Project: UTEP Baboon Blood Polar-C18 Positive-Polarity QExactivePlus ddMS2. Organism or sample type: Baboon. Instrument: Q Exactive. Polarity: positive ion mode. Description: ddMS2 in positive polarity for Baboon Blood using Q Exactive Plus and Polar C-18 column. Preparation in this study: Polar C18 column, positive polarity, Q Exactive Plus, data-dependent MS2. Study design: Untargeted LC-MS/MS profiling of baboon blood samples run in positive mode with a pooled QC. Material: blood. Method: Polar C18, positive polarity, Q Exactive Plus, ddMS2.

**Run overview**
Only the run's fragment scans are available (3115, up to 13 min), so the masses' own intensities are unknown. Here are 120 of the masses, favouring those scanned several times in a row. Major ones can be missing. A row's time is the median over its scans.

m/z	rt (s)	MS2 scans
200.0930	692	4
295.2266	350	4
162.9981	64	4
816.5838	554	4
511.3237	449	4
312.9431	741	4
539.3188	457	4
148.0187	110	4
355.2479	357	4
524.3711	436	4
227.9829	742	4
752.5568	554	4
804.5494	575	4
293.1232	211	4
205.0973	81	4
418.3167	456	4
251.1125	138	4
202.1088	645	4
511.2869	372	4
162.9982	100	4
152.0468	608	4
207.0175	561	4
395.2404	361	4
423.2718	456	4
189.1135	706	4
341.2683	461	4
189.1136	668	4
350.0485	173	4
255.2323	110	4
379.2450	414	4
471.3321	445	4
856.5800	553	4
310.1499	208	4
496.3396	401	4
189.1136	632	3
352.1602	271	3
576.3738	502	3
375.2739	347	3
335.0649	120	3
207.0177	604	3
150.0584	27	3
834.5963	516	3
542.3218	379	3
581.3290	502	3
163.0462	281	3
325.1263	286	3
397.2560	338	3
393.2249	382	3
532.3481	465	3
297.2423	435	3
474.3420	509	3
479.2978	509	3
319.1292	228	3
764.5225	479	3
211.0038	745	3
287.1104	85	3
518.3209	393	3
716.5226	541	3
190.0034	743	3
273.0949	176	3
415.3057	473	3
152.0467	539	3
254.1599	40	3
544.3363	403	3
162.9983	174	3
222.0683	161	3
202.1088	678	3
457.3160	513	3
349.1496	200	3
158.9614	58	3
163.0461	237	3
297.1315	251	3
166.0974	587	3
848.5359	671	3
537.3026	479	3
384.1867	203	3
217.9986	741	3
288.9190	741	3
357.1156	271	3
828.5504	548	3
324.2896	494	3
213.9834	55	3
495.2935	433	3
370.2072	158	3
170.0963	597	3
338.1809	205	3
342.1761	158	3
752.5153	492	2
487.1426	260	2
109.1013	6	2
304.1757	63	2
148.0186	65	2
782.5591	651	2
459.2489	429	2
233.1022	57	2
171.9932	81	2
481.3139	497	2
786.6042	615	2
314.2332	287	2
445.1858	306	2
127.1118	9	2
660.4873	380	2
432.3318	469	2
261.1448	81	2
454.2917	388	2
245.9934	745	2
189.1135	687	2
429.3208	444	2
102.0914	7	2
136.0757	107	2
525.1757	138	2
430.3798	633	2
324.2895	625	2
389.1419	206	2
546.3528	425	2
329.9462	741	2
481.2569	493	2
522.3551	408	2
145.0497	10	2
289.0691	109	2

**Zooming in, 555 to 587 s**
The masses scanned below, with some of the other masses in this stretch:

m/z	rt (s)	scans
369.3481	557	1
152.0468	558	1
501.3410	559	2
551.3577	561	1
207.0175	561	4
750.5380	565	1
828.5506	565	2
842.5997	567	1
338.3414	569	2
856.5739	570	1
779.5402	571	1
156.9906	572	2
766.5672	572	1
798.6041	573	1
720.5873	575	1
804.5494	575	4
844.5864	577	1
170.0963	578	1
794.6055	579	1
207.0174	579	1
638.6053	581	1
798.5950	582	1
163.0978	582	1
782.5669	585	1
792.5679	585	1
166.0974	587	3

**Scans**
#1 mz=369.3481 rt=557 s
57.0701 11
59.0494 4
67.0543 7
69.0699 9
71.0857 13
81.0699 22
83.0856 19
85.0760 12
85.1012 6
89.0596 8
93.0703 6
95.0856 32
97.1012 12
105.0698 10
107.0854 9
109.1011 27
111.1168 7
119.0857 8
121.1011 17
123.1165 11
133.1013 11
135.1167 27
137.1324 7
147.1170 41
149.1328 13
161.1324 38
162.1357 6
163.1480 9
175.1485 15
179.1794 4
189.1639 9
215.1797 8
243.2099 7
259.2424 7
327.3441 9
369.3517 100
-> Candidate ion formulas, none certain: C22H45N2O2+ 0.60. If right, neutral C22H44N2O2, [M+H]+. Assuming C22H45N2O2+: peaks explained: 259.2424 C19H31+, 189.1639 C14H21+, 179.1794 C13H23+, 175.1485 C13H19+, 163.1480 C12H19+, 161.1324 C12H17+, 149.1328 C11H17+, 147.1170 C11H15+, 137.1324 C10H17+, 135.1167 C10H15+, 133.1013 C10H13+, 123.1165 C9H15+, 121.1011 C9H13+, 119.0857 C9H11+, 111.1168 C8H15+, 109.1011 C8H13+, 107.0854 C8H11+, 105.0698 C8H9+, 97.1012 C7H13+, 95.0856 C7H11+, 93.0703 C7H9+, 85.1012 C6H13+, 85.0760 C4H9N2+, 83.0856 C6H11+, 81.0699 C6H9+, 71.0857 C5H11+, 69.0699 C5H9+, 67.0543 C5H7+, 59.0494 C3H7O+, 57.0701 C4H9+.

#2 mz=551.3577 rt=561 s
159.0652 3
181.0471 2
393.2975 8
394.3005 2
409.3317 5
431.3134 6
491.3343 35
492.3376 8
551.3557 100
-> Likely formula C29H52O8 ([M+Na]+, ion C29H52NaO8+). Estimated probability 1.00.
Fragment ions: 159.0652 C7H11O4+; 181.0471 C7H10NaO4+; 393.2975 C22H42NaO4+; 409.3317 C25H45O4+; 431.3134 C25H44NaO4+; 491.3343 C27H48NaO6+; 551.3557 C29H52NaO8+ precursor

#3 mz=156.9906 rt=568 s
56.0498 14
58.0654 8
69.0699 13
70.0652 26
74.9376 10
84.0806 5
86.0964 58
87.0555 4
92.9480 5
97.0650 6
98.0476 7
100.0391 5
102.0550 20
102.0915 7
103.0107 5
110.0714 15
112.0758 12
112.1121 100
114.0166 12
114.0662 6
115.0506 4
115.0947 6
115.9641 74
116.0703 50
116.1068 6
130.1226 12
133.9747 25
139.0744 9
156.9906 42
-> Unassigned.

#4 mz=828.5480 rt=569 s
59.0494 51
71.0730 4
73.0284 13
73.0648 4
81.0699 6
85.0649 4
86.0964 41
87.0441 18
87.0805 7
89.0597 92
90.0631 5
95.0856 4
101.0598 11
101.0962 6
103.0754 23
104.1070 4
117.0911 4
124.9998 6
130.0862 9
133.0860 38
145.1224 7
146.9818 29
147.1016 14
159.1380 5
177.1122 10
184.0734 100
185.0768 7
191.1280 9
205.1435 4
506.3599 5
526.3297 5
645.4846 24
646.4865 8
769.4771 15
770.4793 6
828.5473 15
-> Tentative composition C46H80NNaO8P+. Estimated probability 0.63.
Fragment ions: 59.0494 C3H7O+; 73.0284 C3H5O2+; 73.0648 C4H9O+; 81.0699 C6H9+; 85.0649 C5H9O+; 86.0964 C5H12N+; 87.0441 C4H7O2+; 87.0805 C5H11O+; 95.0856 C7H11+; 101.0598 C5H9O2+; 101.0962 C6H13O+; 103.0754 C5H11O2+; 104.1070 C5H14NO+; 117.0911 C6H13O2+; 130.0862 C6H12NO2+; 145.1224 C8H17O2+; 146.9818 C2H5NaO4P+; 147.1016 C7H15O3+; 159.1380 C9H19O2+; 191.1280 C9H19O4+; 205.1435 C10H21O4+; 526.3297 C28H49NO6P+; 769.4771 C43H71NaO8P+; 828.5473 C46H80NNaO8P+ precursor

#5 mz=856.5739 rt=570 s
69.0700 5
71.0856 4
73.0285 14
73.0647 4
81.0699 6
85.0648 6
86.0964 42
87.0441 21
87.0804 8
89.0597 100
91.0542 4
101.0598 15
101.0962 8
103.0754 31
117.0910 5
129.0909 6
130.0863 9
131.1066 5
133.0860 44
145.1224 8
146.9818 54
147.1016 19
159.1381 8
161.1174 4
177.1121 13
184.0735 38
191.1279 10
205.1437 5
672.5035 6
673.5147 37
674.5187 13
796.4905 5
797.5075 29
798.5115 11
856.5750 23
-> Tentatively the lipid PC 40:7 (C48H82NO8P, [M+Na]+). What was isolated is the M+2 isotope of that ion. Estimated probability 0.50.

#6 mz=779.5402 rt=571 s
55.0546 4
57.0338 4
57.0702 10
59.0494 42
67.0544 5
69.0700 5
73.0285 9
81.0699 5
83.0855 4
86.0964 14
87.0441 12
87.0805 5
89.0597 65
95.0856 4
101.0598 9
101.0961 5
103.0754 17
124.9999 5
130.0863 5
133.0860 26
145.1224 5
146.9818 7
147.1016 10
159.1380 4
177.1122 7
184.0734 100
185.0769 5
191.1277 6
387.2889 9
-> By mass alone: 147.1016 C7H15O3+, 133.0860 C6H13O3+, 130.0863 C6H12NO2+, 103.0754 C5H11O2+, 101.0598 C5H9O2+, 89.0597 C4H9O2+, 87.0805 C5H11O+, 87.0441 C4H7O2+, 86.0964 C5H12N+, 81.0699 C6H9+, 73.0285 C3H5O2+, 59.0494 C3H7O+, 57.0702 C4H9+.

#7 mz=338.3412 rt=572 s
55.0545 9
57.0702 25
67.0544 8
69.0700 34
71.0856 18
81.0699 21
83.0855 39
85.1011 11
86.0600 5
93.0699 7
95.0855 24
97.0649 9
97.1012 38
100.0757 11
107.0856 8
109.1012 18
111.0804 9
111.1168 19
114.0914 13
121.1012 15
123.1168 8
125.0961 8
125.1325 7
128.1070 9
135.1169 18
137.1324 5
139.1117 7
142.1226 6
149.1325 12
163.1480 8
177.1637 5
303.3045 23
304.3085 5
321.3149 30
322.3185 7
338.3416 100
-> [M+H]+ of FA 22:1 amide, C22H43NO; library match, given at the level the spectrum supports.
Fragment ions: 55.0545 C4H7+; 57.0702 C4H9+; 67.0544 C5H7+; 69.0700 C5H9+; 71.0856 C5H11+; 81.0699 C6H9+; 83.0855 C6H11+; 85.1011 C6H13+; 86.0600 C4H8NO+; 93.0699 C7H9+; 95.0855 C7H11+; 97.0649 C6H9O+; 97.1012 C7H13+; 100.0757 C5H10NO+; 107.0856 C8H11+; 109.1012 C8H13+; 111.0804 C7H11O+; 111.1168 C8H15+; 114.0914 C6H12NO+; 121.1012 C9H13+; 123.1168 C9H15+; 125.0961 C8H13O+; 125.1325 C9H17+; 128.1070 C7H14NO+; 135.1169 C10H15+; 137.1324 C10H17+; 139.1117 C9H15O+; 142.1226 C8H16NO+; 149.1325 C11H17+; 163.1480 C12H19+; 177.1637 C13H21+; 303.3045 C22H39+; 321.3149 C22H41O+; 338.3416 C22H44NO+ precursor

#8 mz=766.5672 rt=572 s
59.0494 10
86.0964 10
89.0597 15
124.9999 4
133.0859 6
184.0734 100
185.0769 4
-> By mass alone: 133.0859 C6H13O3+, 89.0597 C4H9O2+, 86.0964 C5H12N+, 59.0494 C3H7O+.

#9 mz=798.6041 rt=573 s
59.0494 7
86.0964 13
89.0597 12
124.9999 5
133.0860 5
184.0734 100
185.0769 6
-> Tentative composition C45H85NO8P+. Estimated probability 0.89. Class: Glycerophospholipids.
Fragment ions: 59.0494 C3H7O+; 86.0964 C5H12N+; 124.9999 C2H6O4P+; 184.0734 C5H15NO4P+

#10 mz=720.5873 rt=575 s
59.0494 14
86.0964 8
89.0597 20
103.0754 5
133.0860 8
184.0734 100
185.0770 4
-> ether phosphatidylcholine; PC O-32:0; C40H82NO7P; [M+H]+.
Fragment ions: 59.0494 C3H7O+; 86.0964 C5H12N+; 103.0754 C5H11O2+; 184.0734 C5H15NO4P+

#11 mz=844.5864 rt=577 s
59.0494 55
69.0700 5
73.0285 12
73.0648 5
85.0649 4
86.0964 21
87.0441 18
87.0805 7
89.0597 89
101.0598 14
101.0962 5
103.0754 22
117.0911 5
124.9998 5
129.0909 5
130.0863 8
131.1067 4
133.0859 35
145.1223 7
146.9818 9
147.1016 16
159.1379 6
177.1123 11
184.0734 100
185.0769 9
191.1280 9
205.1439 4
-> Tentative composition C49H83NO8P+.
Fragment ions: 59.0494 C3H7O+; 69.0700 C5H9+; 73.0285 C3H5O2+; 73.0648 C4H9O+; 85.0649 C5H9O+; 86.0964 C5H12N+; 87.0441 C4H7O2+; 87.0805 C5H11O+; 101.0598 C5H9O2+; 101.0962 C6H13O+; 103.0754 C5H11O2+; 117.0911 C6H13O2+; 124.9998 C2H6O4P+; 129.0909 C7H13O2+; 130.0863 C6H12NO2+; 131.1067 C7H15O2+; 145.1223 C8H17O2+; 147.1016 C7H15O3+; 159.1379 C9H19O2+; 184.0734 C5H15NO4P+; 191.1280 C9H19O4+; 205.1439 C10H21O4+

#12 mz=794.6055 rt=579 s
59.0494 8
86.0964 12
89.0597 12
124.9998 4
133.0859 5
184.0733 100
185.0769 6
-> Likely formula C46H84NO7P ([M+H]+, ion C46H85NO7P+). Estimated probability 0.94. Class: Glycerophospholipids.
Fragment ions: 59.0494 C3H7O+; 86.0964 C5H12N+; 124.9998 C2H6O4P+; 184.0733 C5H15NO4P+

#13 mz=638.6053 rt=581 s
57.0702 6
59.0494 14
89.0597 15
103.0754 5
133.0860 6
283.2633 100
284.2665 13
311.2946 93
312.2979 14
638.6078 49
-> The ion is C40H80NO4+. Estimated probability 0.95.
Fragment ions: 57.0702 C4H9+; 59.0494 C3H7O+; 103.0754 C5H11O2+; 283.2633 C18H35O2+; 311.2946 C20H39O2+; 638.6078 C40H80NO4+ precursor

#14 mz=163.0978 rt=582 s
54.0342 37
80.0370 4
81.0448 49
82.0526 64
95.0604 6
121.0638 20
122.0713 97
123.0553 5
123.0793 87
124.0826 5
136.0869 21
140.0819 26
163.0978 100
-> The ion is C8H11N4+. Estimated probability 1.00.
Fragment ions: 54.0342 C3H4N+; 81.0448 C4H5N2+; 95.0604 C5H7N2+; 121.0638 C6H7N3+•; 122.0713 C6H8N3+; 123.0793 C6H9N3+•; 136.0869 C7H10N3+; 163.0978 C8H11N4+ precursor

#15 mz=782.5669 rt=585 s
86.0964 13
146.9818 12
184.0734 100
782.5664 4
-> Tentative composition C42H82NNaO8P+. Estimated probability 0.64.
Fragment ions: 86.0964 C5H12N+; 146.9818 C2H5NaO4P+; 782.5664 C42H82NNaO8P+ precursor

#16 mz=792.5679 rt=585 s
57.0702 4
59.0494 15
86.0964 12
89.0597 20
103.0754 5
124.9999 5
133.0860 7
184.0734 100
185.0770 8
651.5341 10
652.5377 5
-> By mass alone: 133.0860 C6H13O3+, 103.0754 C5H11O2+, 89.0597 C4H9O2+, 86.0964 C5H12N+, 59.0494 C3H7O+.

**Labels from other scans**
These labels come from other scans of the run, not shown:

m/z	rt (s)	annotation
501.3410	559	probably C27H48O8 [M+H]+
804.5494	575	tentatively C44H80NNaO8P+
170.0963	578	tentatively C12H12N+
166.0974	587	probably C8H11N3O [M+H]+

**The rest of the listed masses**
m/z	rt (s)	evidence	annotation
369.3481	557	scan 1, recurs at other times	unassigned (perhaps background, or a peak's tail)
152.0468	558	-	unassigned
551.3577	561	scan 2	probably C29H52O8 [M+Na]+
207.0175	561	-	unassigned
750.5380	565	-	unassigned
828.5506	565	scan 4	tentatively C46H80NNaO8P+
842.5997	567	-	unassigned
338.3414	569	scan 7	putatively FA 22:1 amide, C22H43NO [M+H]+, usually a lab contaminant
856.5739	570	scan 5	perhaps an isotope peak of C48H82NNaO8P+
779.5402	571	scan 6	unassigned
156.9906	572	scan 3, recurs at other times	unassigned (perhaps background, or a peak's tail)
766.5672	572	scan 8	unassigned
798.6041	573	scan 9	tentatively C45H85NO8P+
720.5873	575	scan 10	PC O-32:0, C40H82NO7P [M+H]+
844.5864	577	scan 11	tentatively C49H83NO8P+
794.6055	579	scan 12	probably C46H84NO7P [M+H]+
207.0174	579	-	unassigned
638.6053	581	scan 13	C40H80NO4+
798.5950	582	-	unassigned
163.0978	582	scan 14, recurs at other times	C8H11N4+ (perhaps background, or a peak's tail)
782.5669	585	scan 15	tentatively C42H82NNaO8P+
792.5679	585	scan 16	unassigned